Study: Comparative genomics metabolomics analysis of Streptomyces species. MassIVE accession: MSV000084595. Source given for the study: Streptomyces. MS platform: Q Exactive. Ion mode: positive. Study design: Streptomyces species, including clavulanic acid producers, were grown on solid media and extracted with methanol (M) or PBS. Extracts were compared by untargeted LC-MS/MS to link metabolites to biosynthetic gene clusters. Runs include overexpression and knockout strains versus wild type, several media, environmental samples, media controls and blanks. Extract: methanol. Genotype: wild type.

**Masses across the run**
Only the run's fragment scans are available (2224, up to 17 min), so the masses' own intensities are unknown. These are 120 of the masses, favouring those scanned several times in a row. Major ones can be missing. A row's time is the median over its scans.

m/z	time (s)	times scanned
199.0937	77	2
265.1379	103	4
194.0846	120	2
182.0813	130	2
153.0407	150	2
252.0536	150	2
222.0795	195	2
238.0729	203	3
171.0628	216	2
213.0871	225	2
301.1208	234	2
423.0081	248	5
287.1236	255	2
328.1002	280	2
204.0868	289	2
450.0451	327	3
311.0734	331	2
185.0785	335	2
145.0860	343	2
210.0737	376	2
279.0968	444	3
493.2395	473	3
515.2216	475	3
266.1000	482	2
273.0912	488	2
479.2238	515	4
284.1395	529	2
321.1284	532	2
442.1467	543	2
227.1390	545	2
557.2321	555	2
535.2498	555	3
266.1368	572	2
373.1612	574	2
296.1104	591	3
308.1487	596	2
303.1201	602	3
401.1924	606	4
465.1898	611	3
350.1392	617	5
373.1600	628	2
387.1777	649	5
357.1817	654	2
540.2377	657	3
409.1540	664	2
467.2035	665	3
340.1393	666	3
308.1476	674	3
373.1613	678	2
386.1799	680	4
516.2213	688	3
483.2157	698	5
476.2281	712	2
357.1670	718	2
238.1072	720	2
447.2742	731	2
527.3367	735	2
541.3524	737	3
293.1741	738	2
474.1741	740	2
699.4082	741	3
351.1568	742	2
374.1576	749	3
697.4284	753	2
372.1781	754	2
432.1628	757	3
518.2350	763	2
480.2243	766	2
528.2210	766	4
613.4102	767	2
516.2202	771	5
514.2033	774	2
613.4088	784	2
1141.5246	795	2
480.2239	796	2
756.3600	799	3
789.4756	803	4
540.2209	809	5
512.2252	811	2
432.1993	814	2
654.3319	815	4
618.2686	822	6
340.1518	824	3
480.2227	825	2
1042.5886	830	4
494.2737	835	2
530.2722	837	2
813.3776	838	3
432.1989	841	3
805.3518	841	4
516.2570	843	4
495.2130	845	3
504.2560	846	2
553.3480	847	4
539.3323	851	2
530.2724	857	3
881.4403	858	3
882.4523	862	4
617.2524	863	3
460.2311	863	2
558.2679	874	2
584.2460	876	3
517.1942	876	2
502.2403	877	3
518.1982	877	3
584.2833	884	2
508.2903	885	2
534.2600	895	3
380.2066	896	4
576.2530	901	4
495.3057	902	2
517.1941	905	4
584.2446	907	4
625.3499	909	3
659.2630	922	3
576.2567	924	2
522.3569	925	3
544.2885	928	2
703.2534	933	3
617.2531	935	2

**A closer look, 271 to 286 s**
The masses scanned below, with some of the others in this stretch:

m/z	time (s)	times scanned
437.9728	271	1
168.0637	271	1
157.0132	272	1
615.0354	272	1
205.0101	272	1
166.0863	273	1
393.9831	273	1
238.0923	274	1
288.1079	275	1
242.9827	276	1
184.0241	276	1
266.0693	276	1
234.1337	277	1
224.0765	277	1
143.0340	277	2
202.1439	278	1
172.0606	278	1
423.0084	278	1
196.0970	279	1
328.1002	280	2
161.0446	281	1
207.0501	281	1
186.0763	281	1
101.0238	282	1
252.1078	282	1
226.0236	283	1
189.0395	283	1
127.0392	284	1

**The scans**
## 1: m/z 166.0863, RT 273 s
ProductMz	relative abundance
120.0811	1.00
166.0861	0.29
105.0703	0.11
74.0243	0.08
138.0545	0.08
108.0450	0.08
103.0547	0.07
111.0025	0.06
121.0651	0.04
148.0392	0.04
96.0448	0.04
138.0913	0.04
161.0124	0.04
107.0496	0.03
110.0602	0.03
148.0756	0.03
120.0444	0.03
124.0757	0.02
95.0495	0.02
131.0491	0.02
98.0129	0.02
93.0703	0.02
Ion formula C9H12NO2+; adduct and structure open.
Peak formulas, by exact mass: 74.0243 = C2H4NO2+ loss of C7H8 | 103.0547 = C8H7+ loss of CH5NO2 | 105.0703 = C8H9+ loss of CH3NO2 | 108.0450 = C6H6NO+ loss of C3H6O | 120.0811 = C8H10N+ loss of CH2O2 | 121.0651 = C8H9O+ loss of CH3NO | 138.0545 = C7H8NO2+ loss of C2H4 | 166.0861 = C9H12NO2+ (precursor)

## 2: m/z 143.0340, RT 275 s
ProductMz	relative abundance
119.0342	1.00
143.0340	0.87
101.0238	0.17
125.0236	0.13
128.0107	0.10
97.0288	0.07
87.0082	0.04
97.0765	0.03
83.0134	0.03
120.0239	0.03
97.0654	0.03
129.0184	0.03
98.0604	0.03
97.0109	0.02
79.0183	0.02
Ion formula C6H7O4+; adduct and structure open.

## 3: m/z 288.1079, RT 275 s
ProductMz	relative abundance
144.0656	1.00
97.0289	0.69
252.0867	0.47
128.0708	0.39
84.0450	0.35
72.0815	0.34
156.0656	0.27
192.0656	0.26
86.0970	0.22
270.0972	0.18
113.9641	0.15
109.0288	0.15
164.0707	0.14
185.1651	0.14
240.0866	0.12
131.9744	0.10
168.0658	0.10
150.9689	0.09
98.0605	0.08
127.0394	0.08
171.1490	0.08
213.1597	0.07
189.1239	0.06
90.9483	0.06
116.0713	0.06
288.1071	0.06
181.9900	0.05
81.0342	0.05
Ion formula C12H18NO7+; adduct and structure open.
Peak formulas, by exact mass: 72.0815 = C4H10N+ | 81.0342 = C5H5O+ | 84.0450 = C4H6NO+ | 86.0970 = C5H12N+ | 97.0289 = C5H5O2+ loss of C7H13NO5 | 98.0605 = C5H8NO+ loss of C7H10O6 | 109.0288 = C6H5O2+ loss of C6H13NO5 | 116.0713 = C5H10NO2+ loss of C7H8O5 | 127.0394 = C6H7O3+ loss of C6H11NO4 | 128.0708 = C6H10NO2+ loss of C6H8O5 | 144.0656 = C6H10NO3+ loss of C6H8O4 | 156.0656 = C7H10NO3+ loss of C5H8O4 | 164.0707 = C9H10NO2+ loss of C3H8O5 | 168.0658 = C8H10NO3+ loss of C4H8O4 | 192.0656 = C10H10NO3+ | 240.0866 = C11H14NO5+ loss of CH4O2 | 252.0867 = C12H14NO5+ loss of 2 H2O | 270.0972 = C12H16NO6+ loss of H2O | 288.1071 = C12H18NO7+ (precursor)

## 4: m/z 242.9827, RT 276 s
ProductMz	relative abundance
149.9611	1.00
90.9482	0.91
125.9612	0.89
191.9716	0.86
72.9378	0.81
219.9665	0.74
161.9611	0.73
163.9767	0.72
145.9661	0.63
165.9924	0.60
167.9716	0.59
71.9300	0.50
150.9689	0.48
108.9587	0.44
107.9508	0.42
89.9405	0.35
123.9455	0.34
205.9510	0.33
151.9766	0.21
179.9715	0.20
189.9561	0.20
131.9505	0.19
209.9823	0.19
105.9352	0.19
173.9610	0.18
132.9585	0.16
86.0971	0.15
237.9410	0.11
Likely inorganic or metal-containing ion.

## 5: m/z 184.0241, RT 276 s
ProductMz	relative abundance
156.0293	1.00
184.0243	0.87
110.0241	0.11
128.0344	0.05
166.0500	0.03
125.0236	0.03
Ion formula C7H6NO5+; adduct and structure open.
Peak formulas, by exact mass: 110.0241 = C5H4NO2+ loss of C2H2O3 | 128.0344 = C5H6NO3+ loss of C2O2 | 156.0293 = C6H6NO4+ loss of CO | 184.0243 = C7H6NO5+ (precursor)

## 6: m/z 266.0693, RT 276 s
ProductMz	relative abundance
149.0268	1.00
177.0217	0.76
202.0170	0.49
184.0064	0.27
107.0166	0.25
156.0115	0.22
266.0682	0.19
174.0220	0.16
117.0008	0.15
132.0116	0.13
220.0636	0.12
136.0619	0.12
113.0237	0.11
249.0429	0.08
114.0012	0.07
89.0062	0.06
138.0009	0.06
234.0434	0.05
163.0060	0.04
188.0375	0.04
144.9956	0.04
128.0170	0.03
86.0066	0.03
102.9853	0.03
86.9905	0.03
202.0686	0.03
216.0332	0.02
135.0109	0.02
Likely formula C9H15NO6S ([M+H]+, ion C9H16NO6S+). Likely class: Carboxylic acids and derivatives.
Peak formulas, by exact mass: 89.0062 = C3H5OS+ loss of C6H11NO5 | 107.0166 = C3H7O2S+ loss of C6H9NO4 | 113.0237 = C5H5O3+ loss of C4H11NO3S | 114.0012 = C4H4NOS+ loss of C5H12O5 | 117.0008 = C4H5O2S+ loss of C5H11NO4 | 132.0116 = C4H6NO2S+ loss of C5H10O4 | 138.0009 = C6H4NOS+ | 149.0268 = C5H9O3S+ loss of C4H7NO3 | 156.0115 = C6H6NO2S+ | 163.0060 = C5H7O4S+ loss of C4H9NO2 | 174.0220 = C6H8NO3S+ loss of C3H8O3 | 177.0217 = C6H9O4S+ loss of C3H7NO2 | 184.0064 = C7H6NO3S+ | 188.0375 = C7H10NO3S+ loss of C2H6O3 | 202.0170 = C7H8NO4S+ | 220.0636 = C8H14NO4S+ loss of CH2O2 | 234.0434 = C8H12NO5S+ loss of CH4O | 249.0429 = C9H13O6S+ loss of NH3 | 266.0682 = C9H16NO6S+ (precursor)

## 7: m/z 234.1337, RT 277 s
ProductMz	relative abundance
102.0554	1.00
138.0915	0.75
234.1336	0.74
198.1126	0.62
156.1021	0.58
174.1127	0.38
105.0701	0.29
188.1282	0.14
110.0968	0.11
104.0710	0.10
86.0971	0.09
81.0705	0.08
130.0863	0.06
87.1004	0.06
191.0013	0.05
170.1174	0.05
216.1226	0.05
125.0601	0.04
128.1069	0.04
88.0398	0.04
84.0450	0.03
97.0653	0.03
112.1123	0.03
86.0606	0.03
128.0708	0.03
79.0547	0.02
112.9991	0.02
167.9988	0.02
Likely formula C10H19NO5 ([M+H]+, ion C10H20NO5+). Likely class: Carboxylic acids and derivatives.
Peak formulas, by exact mass: 81.0705 = C6H9+ loss of C4H11NO5 | 86.0971 = C5H12N+ loss of C5H8O5 | 102.0554 = C4H8NO2+ loss of C6H12O3 | 104.0710 = C4H10NO2+ loss of C6H10O3 | 105.0701 = C8H9+ | 110.0968 = C7H12N+ loss of C3H8O5 | 125.0601 = C7H9O2+ | 130.0863 = C6H12NO2+ loss of C4H8O3 | 138.0915 = C8H12NO+ | 156.1021 = C8H14NO2+ loss of C2H6O3 | 170.1174 = C9H16NO2+ loss of CH2O2 + H2O | 174.1127 = C8H16NO3+ loss of C2H4O2 | 188.1282 = C9H18NO3+ loss of CH2O2 | 198.1126 = C10H16NO3+ loss of 2 H2O | 216.1226 = C10H18NO4+ loss of H2O | 234.1336 = C10H20NO5+ (precursor)

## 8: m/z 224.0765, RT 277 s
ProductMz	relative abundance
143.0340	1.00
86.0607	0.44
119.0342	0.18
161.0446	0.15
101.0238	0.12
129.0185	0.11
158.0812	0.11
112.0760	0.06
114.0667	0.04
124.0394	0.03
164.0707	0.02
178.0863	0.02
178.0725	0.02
Ion formula C7H14NO7+; adduct and structure open. This ion alone may not settle the call.
Peak formulas, by exact mass: 101.0238 = C4H5O3+ loss of C3H9NO4 | 119.0342 = C4H7O4+ loss of C3H7NO3 | 129.0185 = C5H5O4+ | 143.0340 = C6H7O4+ | 161.0446 = C6H9O5+ loss of CH5NO2

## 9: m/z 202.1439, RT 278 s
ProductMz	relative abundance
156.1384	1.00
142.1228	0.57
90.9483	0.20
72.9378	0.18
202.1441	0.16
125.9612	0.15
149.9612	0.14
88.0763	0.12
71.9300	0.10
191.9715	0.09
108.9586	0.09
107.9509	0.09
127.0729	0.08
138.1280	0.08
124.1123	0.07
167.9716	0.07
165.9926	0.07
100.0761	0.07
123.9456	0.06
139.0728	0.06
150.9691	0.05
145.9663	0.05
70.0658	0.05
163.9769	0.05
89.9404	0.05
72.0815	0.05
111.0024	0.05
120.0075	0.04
Likely formula C10H19NO3 ([M+H]+, ion C10H20NO3+). Likely class: Carboxylic acids and derivatives.
Peak formulas, by exact mass: 70.0658 = C4H8N+ loss of C6H12O3 | 72.0815 = C4H10N+ loss of C6H10O3 | 88.0763 = C4H10NO+ loss of C6H10O2 | 100.0761 = C5H10NO+ loss of C5H10O2 | 124.1123 = C8H14N+ loss of C2H6O3 | 138.1280 = C9H16N+ loss of CH2O2 + H2O | 142.1228 = C8H16NO+ loss of C2H4O2 | 156.1384 = C9H18NO+ loss of CH2O2 | 202.1441 = C10H20NO3+ (precursor)

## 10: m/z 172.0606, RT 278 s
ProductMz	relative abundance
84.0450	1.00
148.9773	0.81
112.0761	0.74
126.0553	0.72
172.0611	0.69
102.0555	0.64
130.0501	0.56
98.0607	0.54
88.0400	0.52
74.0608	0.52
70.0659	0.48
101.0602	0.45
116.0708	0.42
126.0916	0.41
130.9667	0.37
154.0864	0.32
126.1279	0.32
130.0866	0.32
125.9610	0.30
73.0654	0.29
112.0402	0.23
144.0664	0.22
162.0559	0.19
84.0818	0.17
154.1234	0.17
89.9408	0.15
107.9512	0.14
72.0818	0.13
Likely formula C7H9NO4 ([M+H]+, ion C7H10NO4+).
Peak formulas, by exact mass: 70.0659 = C4H8N+ loss of C3H2O4 | 72.0818 = C4H10N+ loss of C3O4 | 73.0654 = C4H9O+ loss of C3HNO3 | 74.0608 = C3H8NO+ loss of C4H2O3 | 84.0450 = C4H6NO+ loss of C3H4O3 | 84.0818 = C5H10N+ loss of C2O4 | 88.0400 = C3H6NO2+ loss of C4H4O2 | 98.0607 = C5H8NO+ loss of C2H2O3 | 101.0602 = C5H9O2+ loss of C2HNO2 | 102.0555 = C4H8NO2+ loss of C3H2O2 | 112.0402 = C5H6NO2+ loss of C2H4O2 | 116.0708 = C5H10NO2+ loss of C2O2 | 126.0553 = C6H8NO2+ loss of CH2O2 | 130.0501 = C5H8NO3+ loss of C2H2O | 144.0664 = C6H10NO3+ loss of CO | 172.0611 = C7H10NO4+ (precursor)

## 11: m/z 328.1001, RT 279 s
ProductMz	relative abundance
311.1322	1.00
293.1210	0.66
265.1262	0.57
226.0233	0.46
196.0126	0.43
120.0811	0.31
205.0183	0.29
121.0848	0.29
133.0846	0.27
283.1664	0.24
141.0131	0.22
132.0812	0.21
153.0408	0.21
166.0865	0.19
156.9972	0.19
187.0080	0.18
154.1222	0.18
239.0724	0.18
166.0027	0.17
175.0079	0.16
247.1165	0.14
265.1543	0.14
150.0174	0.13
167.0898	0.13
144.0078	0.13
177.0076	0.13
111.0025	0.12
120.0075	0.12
Small ions: 132.0812 C9H10N+, 120.0811 C8H10N+. No formula scored well. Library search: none.

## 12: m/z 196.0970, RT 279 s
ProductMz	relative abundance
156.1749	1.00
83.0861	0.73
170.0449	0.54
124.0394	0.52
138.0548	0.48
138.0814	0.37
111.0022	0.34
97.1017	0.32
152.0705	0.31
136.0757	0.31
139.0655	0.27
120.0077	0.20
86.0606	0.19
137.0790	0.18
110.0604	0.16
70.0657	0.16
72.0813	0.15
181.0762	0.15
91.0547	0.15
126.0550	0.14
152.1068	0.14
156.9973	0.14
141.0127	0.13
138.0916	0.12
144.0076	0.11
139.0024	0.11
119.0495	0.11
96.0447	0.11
Likely formula C10H13NO3 ([M+H]+, ion C10H14NO3+).
Peak formulas, by exact mass: 70.0657 = C4H8N+ loss of C6H6O3 | 72.0813 = C4H10N+ loss of C6H4O3 | 83.0861 = C6H11+ loss of C4H3NO3 | 86.0606 = C4H8NO+ loss of C6H6O2 | 91.0547 = C7H7+ loss of C3H7NO3 | 96.0447 = C5H6NO+ loss of C5H8O2 | 97.1017 = C7H13+ loss of C3HNO3 | 110.0604 = C6H8NO+ loss of C4H6O2 | 119.0495 = C8H7O+ loss of C2H7NO2 | 124.0394 = C6H6NO2+ loss of C4H8O | 126.0550 = C6H8NO2+ loss of C4H6O | 136.0757 = C8H10NO+ loss of C2H4O2 | 138.0548 = C7H8NO2+ loss of C3H6O | 138.0916 = C8H12NO+ loss of C2H2O2 | 152.0705 = C8H10NO2+ loss of C2H4O | 152.1068 = C9H14NO+ loss of CO2

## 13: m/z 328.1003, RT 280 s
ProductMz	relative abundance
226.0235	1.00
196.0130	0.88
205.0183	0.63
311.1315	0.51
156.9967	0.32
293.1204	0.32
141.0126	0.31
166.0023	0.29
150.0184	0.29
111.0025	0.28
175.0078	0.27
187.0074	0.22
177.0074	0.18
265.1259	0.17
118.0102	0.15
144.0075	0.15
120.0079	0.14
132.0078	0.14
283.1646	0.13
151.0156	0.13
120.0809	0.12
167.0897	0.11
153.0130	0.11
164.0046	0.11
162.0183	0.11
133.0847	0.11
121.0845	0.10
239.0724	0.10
Small ions: 120.0809 C8H10N+. No formula scored well. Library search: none.

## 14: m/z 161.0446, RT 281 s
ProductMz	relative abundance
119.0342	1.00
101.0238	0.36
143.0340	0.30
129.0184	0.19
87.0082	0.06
Ion formula C6H9O5+; adduct and structure open.
Peak formulas, by exact mass: 87.0082 = C3H3O3+ loss of C3H6O2 | 101.0238 = C4H5O3+ loss of C2H4O2 | 119.0342 = C4H7O4+ loss of C2H2O | 129.0184 = C5H5O4+ loss of CH4O | 143.0340 = C6H7O4+ loss of H2O

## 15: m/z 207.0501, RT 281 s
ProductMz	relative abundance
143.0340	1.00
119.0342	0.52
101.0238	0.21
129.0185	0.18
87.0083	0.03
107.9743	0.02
Likely formula C7H10O7 ([M+H]+, ion C7H11O7+). Likely class: Carboxylic acids and derivatives.
Peak formulas, by exact mass: 101.0238 = C4H5O3+ loss of C3H6O4 | 119.0342 = C4H7O4+ loss of C3H4O3 | 129.0185 = C5H5O4+ loss of C2H6O3 | 143.0340 = C6H7O4+ loss of CH2O2 + H2O
Chance of each structure for C7H10O7 [M+H]+: 0.16 2-hydroxy-2-(2-methoxy-2-oxoethyl)butanedioic acid, COC(=O)CC(O)(CC(=O)O)C(=O)O | 0.07 3-Hydroxy-3-(methoxycarbonyl)pentanedioic acid, COC(=O)C(O)(CC(=O)O)CC(=O)O | 0.77 something else

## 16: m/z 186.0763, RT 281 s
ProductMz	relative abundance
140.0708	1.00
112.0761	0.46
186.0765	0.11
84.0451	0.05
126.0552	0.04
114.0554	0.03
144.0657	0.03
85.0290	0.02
Ion formula C8H12NO4+; adduct and structure open.
Peak formulas, by exact mass: 84.0451 = C4H6NO+ loss of C4H6O3 | 112.0761 = C6H10NO+ loss of C2H2O3 | 140.0708 = C7H10NO2+ loss of CH2O2 | 186.0765 = C8H12NO4+ (precursor)

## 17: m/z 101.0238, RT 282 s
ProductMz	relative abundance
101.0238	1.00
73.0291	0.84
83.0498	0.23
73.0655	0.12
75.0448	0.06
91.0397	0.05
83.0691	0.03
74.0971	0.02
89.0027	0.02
Ion formula probably C4H5O3+. May be an in-source fragment.
Peak formulas, by exact mass: 73.0291 = C3H5O2+ loss of CO | 101.0238 = C4H5O3+ (precursor)

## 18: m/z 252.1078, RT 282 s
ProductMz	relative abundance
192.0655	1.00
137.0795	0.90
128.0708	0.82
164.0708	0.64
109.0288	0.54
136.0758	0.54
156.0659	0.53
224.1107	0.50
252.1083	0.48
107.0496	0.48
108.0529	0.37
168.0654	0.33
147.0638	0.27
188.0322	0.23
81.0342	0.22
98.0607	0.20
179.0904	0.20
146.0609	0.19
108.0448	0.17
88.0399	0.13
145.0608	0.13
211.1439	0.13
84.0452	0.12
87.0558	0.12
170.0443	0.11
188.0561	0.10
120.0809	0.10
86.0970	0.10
Small ions: 145.0608 C5H9N2O3+, 128.0708 C6H10NO2+, 98.0607 C5H8NO+, 88.0399 C3H6NO2+, 87.0558 C3H7N2O+, 86.0970 C5H12N+, 81.0342 C5H5O+. No formula scored well. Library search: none.

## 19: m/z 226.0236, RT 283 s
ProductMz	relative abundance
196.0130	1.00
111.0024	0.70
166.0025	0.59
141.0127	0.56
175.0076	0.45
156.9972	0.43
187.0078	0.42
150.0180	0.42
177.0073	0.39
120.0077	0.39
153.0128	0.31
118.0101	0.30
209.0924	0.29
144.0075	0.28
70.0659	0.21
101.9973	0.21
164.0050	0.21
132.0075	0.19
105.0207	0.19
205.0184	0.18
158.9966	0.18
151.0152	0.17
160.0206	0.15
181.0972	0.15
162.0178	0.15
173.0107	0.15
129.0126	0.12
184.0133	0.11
Losses from the precursor: CH2O to 196.0130, C2H2O to 184.0133, C2H4O2 to 166.0025. No formula scored well. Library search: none.

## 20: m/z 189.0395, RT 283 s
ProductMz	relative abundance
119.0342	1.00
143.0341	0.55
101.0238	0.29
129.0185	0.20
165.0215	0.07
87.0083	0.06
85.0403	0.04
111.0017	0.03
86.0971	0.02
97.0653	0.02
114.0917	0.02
Appears at about the same time as scan 15, and together they fit one molecule, C7H10O7, as [M+H]+ there and [M+H-H2O]+ here. That would make the ion C7H9O6+.
Peak formulas, by exact mass: 87.0083 = C3H3O3+ loss of C4H6O3 | 101.0238 = C4H5O3+ loss of C3H4O3 | 119.0342 = C4H7O4+ loss of C3H2O2 | 129.0185 = C5H5O4+ loss of C2H4O2 | 143.0341 = C6H7O4+ loss of CH2O2
Chance of each structure: 0.18 Homocitric acid, O=C(O)CCC(O)(CC(=O)O)C(=O)O as [M+H-H2O]+ | 0.04 2-(4-hydroxy-3-methoxy-5-oxo-2H-furan-2-yl)acetic acid, COC1=C(O)C(=O)OC1CC(=O)O as [M+H]+ | 0.78 something else

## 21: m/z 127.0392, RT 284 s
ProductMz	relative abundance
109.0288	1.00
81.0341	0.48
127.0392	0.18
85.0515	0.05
Ion formula C6H7O3+; adduct and structure open. May be an in-source fragment.
Peak formulas, by exact mass: 81.0341 = C5H5O+ loss of CH2O2 | 109.0288 = C6H5O2+ loss of H2O | 127.0392 = C6H7O3+ (precursor)

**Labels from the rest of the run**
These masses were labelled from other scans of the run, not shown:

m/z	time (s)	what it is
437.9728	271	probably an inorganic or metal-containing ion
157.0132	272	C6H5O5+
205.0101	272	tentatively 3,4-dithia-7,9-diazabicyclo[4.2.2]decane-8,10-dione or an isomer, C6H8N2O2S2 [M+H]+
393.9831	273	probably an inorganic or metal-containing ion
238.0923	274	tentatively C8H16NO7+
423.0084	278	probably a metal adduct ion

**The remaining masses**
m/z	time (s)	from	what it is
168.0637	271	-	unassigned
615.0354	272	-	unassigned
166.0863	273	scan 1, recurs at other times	C9H12NO2+ (perhaps background, or a peak's tail)
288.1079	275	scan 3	C12H18NO7+
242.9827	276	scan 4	probably an inorganic or metal-containing ion
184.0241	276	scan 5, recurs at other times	C7H6NO5+ (perhaps background, or a peak's tail)
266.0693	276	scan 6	probably C9H15NO6S [M+H]+
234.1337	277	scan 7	probably C10H19NO5 [M+H]+
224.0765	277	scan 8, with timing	probably [M+NH4]+ of the molecule that gives 207.0501 (C7H10O7)
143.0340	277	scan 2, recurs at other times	probably C6H7O4+ (perhaps background, or a peak's tail)
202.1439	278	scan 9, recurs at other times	probably C10H19NO3 [M+H]+ (perhaps background, or a peak's tail)
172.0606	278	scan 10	probably C7H9NO4 [M+H]+
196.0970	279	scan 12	probably C10H13NO3 [M+H]+
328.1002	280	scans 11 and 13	unassigned
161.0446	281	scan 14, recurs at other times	C6H9O5+ (perhaps background, or a peak's tail)
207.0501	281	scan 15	probably C7H10O7 [M+H]+
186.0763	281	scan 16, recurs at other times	C8H12NO4+ (perhaps background, or a peak's tail)
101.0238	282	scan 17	tentatively C4H5O3+
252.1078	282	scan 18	unassigned
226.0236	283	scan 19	unassigned
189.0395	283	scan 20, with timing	probably [M+H-H2O]+ of the molecule that gives 207.0501 (C7H10O7)
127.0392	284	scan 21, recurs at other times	C6H7O3+ (perhaps background, or a peak's tail)

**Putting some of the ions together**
- At 281 s, 3 masses probably come from one molecule, C7H10O7: 207.0501 [M+H]+, 224.0765 [M+NH4]+ and 189.0395 [M+H-H2O]+.